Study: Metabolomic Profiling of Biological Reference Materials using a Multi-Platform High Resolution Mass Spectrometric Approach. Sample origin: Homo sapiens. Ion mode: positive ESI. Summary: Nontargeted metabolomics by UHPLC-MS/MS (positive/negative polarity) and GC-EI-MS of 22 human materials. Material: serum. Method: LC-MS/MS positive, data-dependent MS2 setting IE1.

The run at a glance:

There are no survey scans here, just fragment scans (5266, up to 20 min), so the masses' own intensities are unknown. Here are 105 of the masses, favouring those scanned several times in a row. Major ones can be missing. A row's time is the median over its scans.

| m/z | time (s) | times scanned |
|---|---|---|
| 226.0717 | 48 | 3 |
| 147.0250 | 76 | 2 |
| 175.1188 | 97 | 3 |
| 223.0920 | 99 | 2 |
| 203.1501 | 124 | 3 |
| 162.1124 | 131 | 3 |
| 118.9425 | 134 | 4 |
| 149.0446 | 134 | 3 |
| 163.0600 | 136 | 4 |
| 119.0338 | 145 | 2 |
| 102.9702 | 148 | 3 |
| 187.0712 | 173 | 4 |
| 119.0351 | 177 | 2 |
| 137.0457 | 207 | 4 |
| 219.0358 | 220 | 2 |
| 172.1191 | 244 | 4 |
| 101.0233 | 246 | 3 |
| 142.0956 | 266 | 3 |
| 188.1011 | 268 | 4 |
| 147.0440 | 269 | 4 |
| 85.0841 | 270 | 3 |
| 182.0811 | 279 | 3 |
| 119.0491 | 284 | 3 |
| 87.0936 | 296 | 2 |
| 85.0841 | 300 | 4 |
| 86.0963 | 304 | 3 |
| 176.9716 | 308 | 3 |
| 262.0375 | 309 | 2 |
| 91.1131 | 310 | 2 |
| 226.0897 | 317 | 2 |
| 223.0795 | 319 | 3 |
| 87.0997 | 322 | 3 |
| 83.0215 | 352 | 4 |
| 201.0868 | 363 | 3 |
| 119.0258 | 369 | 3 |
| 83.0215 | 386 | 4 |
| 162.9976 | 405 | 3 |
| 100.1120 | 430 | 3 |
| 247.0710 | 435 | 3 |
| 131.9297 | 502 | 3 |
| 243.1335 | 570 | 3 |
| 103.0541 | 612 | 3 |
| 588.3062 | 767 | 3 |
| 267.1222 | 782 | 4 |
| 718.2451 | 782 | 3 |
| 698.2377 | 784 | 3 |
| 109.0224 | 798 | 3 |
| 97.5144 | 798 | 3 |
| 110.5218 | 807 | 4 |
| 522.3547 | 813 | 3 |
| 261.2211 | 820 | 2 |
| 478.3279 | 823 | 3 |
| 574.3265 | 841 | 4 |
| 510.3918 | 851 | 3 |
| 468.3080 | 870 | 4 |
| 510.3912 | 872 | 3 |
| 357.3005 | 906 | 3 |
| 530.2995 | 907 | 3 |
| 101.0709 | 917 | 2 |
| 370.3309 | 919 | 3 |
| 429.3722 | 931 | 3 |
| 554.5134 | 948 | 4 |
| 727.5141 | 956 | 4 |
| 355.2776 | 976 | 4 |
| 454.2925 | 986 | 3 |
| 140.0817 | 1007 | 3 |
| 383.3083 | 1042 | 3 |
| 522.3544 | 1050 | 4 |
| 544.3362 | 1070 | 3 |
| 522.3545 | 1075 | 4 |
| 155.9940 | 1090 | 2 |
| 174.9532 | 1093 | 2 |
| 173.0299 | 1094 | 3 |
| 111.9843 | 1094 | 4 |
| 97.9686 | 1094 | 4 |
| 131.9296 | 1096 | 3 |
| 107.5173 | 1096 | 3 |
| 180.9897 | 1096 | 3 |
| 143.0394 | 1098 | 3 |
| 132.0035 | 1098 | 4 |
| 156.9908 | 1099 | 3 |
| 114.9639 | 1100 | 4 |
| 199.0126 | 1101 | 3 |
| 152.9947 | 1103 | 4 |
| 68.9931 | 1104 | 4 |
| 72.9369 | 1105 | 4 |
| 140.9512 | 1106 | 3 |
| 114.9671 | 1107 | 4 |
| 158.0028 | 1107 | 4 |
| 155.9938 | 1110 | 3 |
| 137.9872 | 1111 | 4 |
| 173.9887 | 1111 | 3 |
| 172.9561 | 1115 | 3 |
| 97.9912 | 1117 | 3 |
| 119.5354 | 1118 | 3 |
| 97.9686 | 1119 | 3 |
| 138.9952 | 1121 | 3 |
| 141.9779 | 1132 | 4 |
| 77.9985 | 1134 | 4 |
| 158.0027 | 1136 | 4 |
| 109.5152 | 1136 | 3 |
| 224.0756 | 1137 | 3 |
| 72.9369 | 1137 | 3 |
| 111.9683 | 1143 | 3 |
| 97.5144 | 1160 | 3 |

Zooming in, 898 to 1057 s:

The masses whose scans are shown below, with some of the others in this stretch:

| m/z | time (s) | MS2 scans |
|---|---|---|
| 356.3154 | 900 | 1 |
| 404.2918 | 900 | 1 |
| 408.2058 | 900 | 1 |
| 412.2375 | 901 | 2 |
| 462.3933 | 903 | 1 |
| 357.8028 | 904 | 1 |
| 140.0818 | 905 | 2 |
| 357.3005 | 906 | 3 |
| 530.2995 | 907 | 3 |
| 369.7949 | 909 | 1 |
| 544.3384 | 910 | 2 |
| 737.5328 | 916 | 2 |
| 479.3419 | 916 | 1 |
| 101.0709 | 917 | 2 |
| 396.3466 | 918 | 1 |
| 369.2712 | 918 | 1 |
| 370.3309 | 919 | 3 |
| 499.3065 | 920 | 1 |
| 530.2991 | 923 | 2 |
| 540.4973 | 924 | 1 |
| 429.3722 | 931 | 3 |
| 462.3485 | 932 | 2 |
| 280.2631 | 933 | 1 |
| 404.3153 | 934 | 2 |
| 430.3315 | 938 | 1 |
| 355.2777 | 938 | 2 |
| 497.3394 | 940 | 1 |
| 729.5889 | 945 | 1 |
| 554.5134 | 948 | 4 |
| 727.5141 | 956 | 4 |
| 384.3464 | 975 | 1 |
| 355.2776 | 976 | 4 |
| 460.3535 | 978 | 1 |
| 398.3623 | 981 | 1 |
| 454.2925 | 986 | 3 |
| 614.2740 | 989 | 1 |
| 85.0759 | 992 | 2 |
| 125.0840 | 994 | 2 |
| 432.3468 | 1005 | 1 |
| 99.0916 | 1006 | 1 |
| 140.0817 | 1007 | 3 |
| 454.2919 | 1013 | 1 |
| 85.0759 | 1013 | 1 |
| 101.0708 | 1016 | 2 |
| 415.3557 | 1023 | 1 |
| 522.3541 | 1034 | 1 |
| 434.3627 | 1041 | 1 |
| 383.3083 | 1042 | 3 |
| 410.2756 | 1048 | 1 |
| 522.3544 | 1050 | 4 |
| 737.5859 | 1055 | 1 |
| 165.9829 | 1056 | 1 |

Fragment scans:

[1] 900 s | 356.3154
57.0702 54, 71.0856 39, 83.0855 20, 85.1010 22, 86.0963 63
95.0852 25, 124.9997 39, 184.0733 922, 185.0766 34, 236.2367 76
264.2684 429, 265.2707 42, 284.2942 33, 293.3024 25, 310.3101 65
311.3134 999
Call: By mass alone: 86.0963 C5H12N+, 57.0702 C4H9+.

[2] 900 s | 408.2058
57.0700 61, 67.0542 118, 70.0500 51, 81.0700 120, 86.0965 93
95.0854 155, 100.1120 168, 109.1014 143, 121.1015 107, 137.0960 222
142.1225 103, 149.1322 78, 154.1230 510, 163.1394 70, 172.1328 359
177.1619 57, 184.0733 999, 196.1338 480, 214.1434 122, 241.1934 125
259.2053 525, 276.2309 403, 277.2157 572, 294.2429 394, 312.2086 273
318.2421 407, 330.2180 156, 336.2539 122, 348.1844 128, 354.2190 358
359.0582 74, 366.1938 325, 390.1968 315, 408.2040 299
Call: Neutral losses: C2H4O2 to 348.1844. By mass alone: 172.1328 C9H18NO2+, 154.1230 C9H16NO+, 149.1322 C11H17+, 142.1225 C8H16NO+, 137.0960 C9H13O+, 121.1015 C9H13+, 109.1014 C8H13+, 100.1120 C6H14N+, 95.0854 C7H11+, 86.0965 C5H12N+, 81.0700 C6H9+, 67.0542 C5H7+, 57.0700 C4H9+.

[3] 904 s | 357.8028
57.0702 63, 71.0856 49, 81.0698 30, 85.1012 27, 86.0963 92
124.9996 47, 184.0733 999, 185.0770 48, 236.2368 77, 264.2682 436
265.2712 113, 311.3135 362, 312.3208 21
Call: By mass alone: 86.0963 C5H12N+, 57.0702 C4H9+.

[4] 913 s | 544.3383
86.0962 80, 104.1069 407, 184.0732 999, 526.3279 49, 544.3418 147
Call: [M+H]+ of LPC 20:4, C28H50NO7P (rule-based lipid annotation). Double-bond position and branching are not determined.
Peaks: m/z 86.0962 C5H12N+; m/z 104.1069 C5H14NO+; m/z 184.0732 C5H15NO4P+; m/z 526.3279 C28H49NO6P+; m/z 544.3418 C28H51NO7P+ (precursor)

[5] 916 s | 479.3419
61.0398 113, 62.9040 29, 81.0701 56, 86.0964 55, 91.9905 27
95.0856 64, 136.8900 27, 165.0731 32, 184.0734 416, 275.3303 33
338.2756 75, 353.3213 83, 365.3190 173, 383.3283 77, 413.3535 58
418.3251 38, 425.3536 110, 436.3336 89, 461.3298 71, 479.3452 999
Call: By mass alone: 95.0856 C7H11+, 86.0964 C5H12N+, 81.0701 C6H9+.

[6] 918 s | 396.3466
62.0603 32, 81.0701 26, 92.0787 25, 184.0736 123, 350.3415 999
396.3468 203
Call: Tentatively the lipid FA 18:1 amide of leucine (C24H45NO3, [M+H]+).
Peaks: m/z 350.3415 C23H44NO+; m/z 396.3468 C24H46NO3+ (precursor)

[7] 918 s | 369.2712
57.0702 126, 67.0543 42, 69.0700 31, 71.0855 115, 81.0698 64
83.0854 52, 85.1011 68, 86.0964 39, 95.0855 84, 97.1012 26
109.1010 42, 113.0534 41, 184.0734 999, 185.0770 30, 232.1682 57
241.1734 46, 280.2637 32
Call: By mass alone: 95.0855 C7H11+, 85.1011 C6H13+, 83.0854 C6H11+, 81.0698 C6H9+, 71.0855 C5H11+, 57.0702 C4H9+.

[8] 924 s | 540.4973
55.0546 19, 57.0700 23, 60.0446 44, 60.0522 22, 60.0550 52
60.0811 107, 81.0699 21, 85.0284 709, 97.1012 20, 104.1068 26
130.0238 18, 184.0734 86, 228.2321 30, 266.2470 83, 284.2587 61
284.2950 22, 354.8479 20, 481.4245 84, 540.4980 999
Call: acylcarnitine; CAR 26:0; C33H65NO4; [M+H]+.
Peaks: m/z 60.0446 C2H6NO+; m/z 60.0811 C3H10N+; m/z 85.0284 C4H5O2+; m/z 228.2321 C14H30NO+; m/z 266.2470 C17H32NO+; m/z 284.2587 C17H34NO2+; m/z 481.4245 C30H57O4+; m/z 540.4980 C33H66NO4+ (precursor)

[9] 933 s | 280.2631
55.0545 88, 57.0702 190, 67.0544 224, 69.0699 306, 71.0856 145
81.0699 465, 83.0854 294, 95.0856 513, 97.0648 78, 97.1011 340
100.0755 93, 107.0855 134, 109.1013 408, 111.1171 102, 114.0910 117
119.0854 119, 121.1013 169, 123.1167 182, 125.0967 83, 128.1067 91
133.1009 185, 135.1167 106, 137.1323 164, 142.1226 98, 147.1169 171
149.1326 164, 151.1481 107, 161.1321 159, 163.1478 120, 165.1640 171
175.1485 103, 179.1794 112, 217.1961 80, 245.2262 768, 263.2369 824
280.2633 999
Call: Probably FA 18:1;O amide, C18H35NO2, as [M+H-H2O]+.
Peaks: m/z 55.0545 C4H7+; m/z 57.0702 C4H9+; m/z 67.0544 C5H7+; m/z 69.0699 C5H9+; m/z 71.0856 C5H11+; m/z 81.0699 C6H9+; m/z 83.0854 C6H11+; m/z 95.0856 C7H11+; m/z 97.0648 C6H9O+; m/z 97.1011 C7H13+; m/z 100.0755 C5H10NO+; m/z 107.0855 C8H11+; m/z 109.1013 C8H13+; m/z 111.1171 C8H15+; m/z 114.0910 C6H12NO+; m/z 119.0854 C9H11+; m/z 121.1013 C9H13+; m/z 123.1167 C9H15+; m/z 125.0967 C8H13O+; m/z 128.1067 C7H14NO+; m/z 133.1009 C10H13+; m/z 135.1167 C10H15+; m/z 137.1323 C10H17+; m/z 142.1226 C8H16NO+; m/z 147.1169 C11H15+; m/z 149.1326 C11H17+; m/z 151.1481 C11H19+; m/z 163.1478 C12H19+; m/z 165.1640 C12H21+; m/z 179.1794 C13H23+; m/z 245.2262 C18H29+; m/z 263.2369 C18H31O+; m/z 280.2633 C18H34NO+ (precursor)

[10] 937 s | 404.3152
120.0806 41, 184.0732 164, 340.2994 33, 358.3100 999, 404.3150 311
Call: Best formula C25H41NO3 as [M+H]+; not identified further.
Peaks: m/z 120.0806 C8H10N+; m/z 358.3100 C24H40NO+; m/z 404.3150 C25H42NO3+ (precursor)

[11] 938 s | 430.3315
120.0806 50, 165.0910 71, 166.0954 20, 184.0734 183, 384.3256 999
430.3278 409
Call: Likely formula C27H43NO3 ([M+H]+, ion C27H44NO3+).
Peaks: m/z 120.0806 C8H10N+; m/z 165.0910 C10H13O2+; m/z 384.3256 C26H42NO+; m/z 430.3278 C27H44NO3+ (precursor)

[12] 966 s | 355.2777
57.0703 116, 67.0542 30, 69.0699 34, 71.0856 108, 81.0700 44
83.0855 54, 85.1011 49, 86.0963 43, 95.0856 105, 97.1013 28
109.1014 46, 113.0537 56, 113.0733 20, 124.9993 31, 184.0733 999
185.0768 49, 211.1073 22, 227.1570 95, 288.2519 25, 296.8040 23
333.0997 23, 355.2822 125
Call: By mass alone: 95.0856 C7H11+, 83.0855 C6H11+, 71.0856 C5H11+, 57.0703 C4H9+.

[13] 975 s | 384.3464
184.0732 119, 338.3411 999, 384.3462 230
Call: The ion is C23H46NO3+.
Peaks: m/z 338.3411 C22H44NO+; m/z 384.3462 C23H46NO3+ (precursor)

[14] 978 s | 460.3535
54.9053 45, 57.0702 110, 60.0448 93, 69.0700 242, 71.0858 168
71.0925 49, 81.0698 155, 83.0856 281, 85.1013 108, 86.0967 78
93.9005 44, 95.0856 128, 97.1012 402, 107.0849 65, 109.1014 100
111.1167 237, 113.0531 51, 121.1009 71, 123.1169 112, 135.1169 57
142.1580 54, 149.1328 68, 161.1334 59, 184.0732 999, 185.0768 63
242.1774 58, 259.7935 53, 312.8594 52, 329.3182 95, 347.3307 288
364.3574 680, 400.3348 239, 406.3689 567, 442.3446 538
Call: By mass alone: 149.1328 C11H17+, 135.1169 C10H15+, 123.1169 C9H15+, 121.1009 C9H13+, 111.1167 C8H15+, 109.1014 C8H13+, 107.0849 C8H11+, 97.1012 C7H13+, 95.0856 C7H11+, 86.0967 C5H12N+, 85.1013 C6H13+, 83.0856 C6H11+, 81.0698 C6H9+, 71.0858 C5H11+, 69.0700 C5H9+, 60.0448 C2H6NO+, 57.0702 C4H9+. Ranked ion formulas (unconfirmed): C26H51ClNO3+, score 0.11.

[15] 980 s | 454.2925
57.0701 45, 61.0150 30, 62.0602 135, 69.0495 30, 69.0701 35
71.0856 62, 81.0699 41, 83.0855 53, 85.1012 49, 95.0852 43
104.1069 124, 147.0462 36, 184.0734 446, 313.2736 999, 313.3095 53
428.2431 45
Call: The ion is C21H45NO7P+. Likely class: Glycerophospholipids. This scan alone may not settle the call.
Peaks: m/z 57.0701 C4H9+; m/z 62.0602 C2H8NO+; m/z 71.0856 C5H11+; m/z 81.0699 C6H9+; m/z 83.0855 C6H11+; m/z 85.1012 C6H13+; m/z 95.0852 C7H11+; m/z 104.1069 C5H14NO+; m/z 184.0734 C5H15NO4P+; m/z 313.2736 C19H37O3+; m/z 313.3095 C20H41O2+

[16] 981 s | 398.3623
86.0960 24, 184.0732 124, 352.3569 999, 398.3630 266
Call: Likely formula C24H47NO3 ([M+H]+, ion C24H48NO3+).
Ranked candidates for C24H47NO3 [M+H]+: 0.17 3-methyl-2-(octadecanoylamino)pentanoic acid, CCCCCCCCCCCCCCCCCC(=O)NC(C(=O)O)C(C)CC; 0.04 4-methyl-2-(octadecanoylamino)pentanoic acid, CCCCCCCCCCCCCCCCCC(=O)NC(CC(C)C)C(=O)O; 0.79 none of these
Peaks: m/z 352.3569 C23H46NO+; m/z 398.3630 C24H48NO3+ (precursor)

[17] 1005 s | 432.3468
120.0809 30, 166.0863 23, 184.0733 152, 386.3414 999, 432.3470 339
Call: The ion is C27H46NO3+.
Peaks: m/z 386.3414 C26H44NO+; m/z 432.3470 C27H46NO3+ (precursor)

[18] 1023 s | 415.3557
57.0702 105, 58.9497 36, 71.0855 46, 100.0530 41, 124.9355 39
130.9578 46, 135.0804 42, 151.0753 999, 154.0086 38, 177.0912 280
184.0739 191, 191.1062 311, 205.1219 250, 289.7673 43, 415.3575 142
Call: The ion is C28H47O2+.
Ranked candidates for C28H46O2 [M+H]+: 0.10 CC(C)=CCCC(C)CCCC(C)CCCC1(C)CCc2cc(O)c(C)c(C)c2O1; 0.07 CC(C)=CCCC(C)CCCC(C)CCCC1(C)CCc2c(C)c(O)cc(C)c2O1; 0.83 none of these
Peaks: m/z 57.0702 C4H9+; m/z 71.0855 C5H11+; m/z 135.0804 C9H11O+; m/z 151.0753 C9H11O2+; m/z 177.0912 C11H13O2+; m/z 191.1062 C12H15O2+; m/z 205.1219 C13H17O2+; m/z 415.3575 C28H47O2+ (precursor)

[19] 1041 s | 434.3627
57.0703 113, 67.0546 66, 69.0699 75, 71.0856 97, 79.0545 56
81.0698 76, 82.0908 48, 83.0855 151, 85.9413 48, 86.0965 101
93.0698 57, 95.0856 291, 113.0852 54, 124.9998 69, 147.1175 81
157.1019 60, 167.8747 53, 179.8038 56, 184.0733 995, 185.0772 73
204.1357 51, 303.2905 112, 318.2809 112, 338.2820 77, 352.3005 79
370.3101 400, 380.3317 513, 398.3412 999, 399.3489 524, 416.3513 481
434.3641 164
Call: Neutral losses: H2O to 416.3513, 2 H2O to 398.3412, 3 H2O to 380.3317. By mass alone: 95.0856 C7H11+, 93.0698 C7H9+, 86.0965 C5H12N+, 83.0855 C6H11+, 81.0698 C6H9+, 79.0545 C6H7+, 71.0856 C5H11+, 69.0699 C5H9+, 67.0546 C5H7+, 57.0703 C4H9+.

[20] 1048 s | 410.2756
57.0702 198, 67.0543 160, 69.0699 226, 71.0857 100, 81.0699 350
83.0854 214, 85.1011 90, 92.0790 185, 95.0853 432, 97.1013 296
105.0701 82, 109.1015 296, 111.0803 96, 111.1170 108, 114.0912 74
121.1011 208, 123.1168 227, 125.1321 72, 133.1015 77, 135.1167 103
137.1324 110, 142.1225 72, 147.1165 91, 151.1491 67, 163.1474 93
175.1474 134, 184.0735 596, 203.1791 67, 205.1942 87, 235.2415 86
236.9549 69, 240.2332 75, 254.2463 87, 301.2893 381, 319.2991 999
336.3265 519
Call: By mass alone: 147.1165 C11H15+, 142.1225 C8H16NO+, 137.1324 C10H17+, 135.1167 C10H15+, 133.1015 C10H13+, 125.1321 C9H17+, 123.1168 C9H15+, 121.1011 C9H13+, 114.0912 C6H12NO+, 111.1170 C8H15+, 111.0803 C7H11O+, 109.1015 C8H13+, 105.0701 C8H9+, 97.1013 C7H13+, 95.0853 C7H11+, 85.1011 C6H13+, 83.0854 C6H11+, 81.0699 C6H9+, 71.0857 C5H11+, 69.0699 C5H9+, 67.0543 C5H7+, 57.0702 C4H9+.

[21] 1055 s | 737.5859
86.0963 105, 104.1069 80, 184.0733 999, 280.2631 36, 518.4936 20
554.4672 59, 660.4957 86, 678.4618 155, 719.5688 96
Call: By mass alone: 104.1069 C5H14NO+, 86.0963 C5H12N+.

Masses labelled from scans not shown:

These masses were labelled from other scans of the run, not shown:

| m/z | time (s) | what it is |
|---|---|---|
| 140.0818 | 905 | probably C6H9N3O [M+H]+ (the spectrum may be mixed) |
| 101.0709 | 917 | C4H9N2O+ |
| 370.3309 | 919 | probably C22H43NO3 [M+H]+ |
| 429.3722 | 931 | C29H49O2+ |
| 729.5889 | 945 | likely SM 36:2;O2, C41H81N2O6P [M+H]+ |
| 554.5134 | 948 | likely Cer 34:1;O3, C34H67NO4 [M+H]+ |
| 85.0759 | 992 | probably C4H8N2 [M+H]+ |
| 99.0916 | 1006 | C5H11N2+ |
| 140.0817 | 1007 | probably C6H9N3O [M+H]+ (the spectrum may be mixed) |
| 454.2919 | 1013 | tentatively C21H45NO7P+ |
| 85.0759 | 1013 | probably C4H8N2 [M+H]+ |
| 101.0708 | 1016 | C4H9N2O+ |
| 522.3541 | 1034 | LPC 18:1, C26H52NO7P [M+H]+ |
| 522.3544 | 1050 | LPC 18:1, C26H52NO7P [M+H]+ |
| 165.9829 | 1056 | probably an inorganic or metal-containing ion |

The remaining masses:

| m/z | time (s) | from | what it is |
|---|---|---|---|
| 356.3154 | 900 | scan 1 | not assigned |
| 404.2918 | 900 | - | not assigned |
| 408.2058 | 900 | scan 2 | not assigned |
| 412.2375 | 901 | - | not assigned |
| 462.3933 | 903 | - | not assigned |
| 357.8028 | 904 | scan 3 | not assigned |
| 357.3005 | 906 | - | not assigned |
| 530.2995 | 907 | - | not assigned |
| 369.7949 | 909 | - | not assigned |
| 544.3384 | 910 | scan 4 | LPC 20:4, C28H50NO7P [M+H]+ |
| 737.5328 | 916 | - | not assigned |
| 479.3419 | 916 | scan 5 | not assigned |
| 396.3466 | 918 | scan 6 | tentatively FA 18:1 amide of leucine, C24H45NO3 [M+H]+ |
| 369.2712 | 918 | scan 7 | not assigned |
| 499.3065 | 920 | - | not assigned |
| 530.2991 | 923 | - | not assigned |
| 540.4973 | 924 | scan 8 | CAR 26:0, C33H65NO4 [M+H]+ |
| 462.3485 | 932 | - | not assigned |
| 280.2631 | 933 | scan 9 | likely FA 18:1;O amide, C18H35NO2 [M+H-H2O]+, usually a lab contaminant |
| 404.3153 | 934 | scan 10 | probably C25H41NO3 [M+H]+ |
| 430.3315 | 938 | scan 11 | probably C27H43NO3 [M+H]+ |
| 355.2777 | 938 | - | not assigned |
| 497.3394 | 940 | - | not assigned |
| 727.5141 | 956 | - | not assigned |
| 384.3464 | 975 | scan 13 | C23H46NO3+ |
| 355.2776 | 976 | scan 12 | not assigned |
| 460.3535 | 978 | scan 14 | not assigned |
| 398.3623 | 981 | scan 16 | probably C24H47NO3 [M+H]+ |
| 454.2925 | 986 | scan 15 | probably C21H45NO7P+ |
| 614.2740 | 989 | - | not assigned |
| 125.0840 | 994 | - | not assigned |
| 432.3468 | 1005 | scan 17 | C27H46NO3+ |
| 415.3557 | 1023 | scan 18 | C28H47O2+ |
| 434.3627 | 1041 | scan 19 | not assigned |
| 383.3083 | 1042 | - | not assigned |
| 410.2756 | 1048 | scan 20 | not assigned |
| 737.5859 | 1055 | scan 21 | not assigned |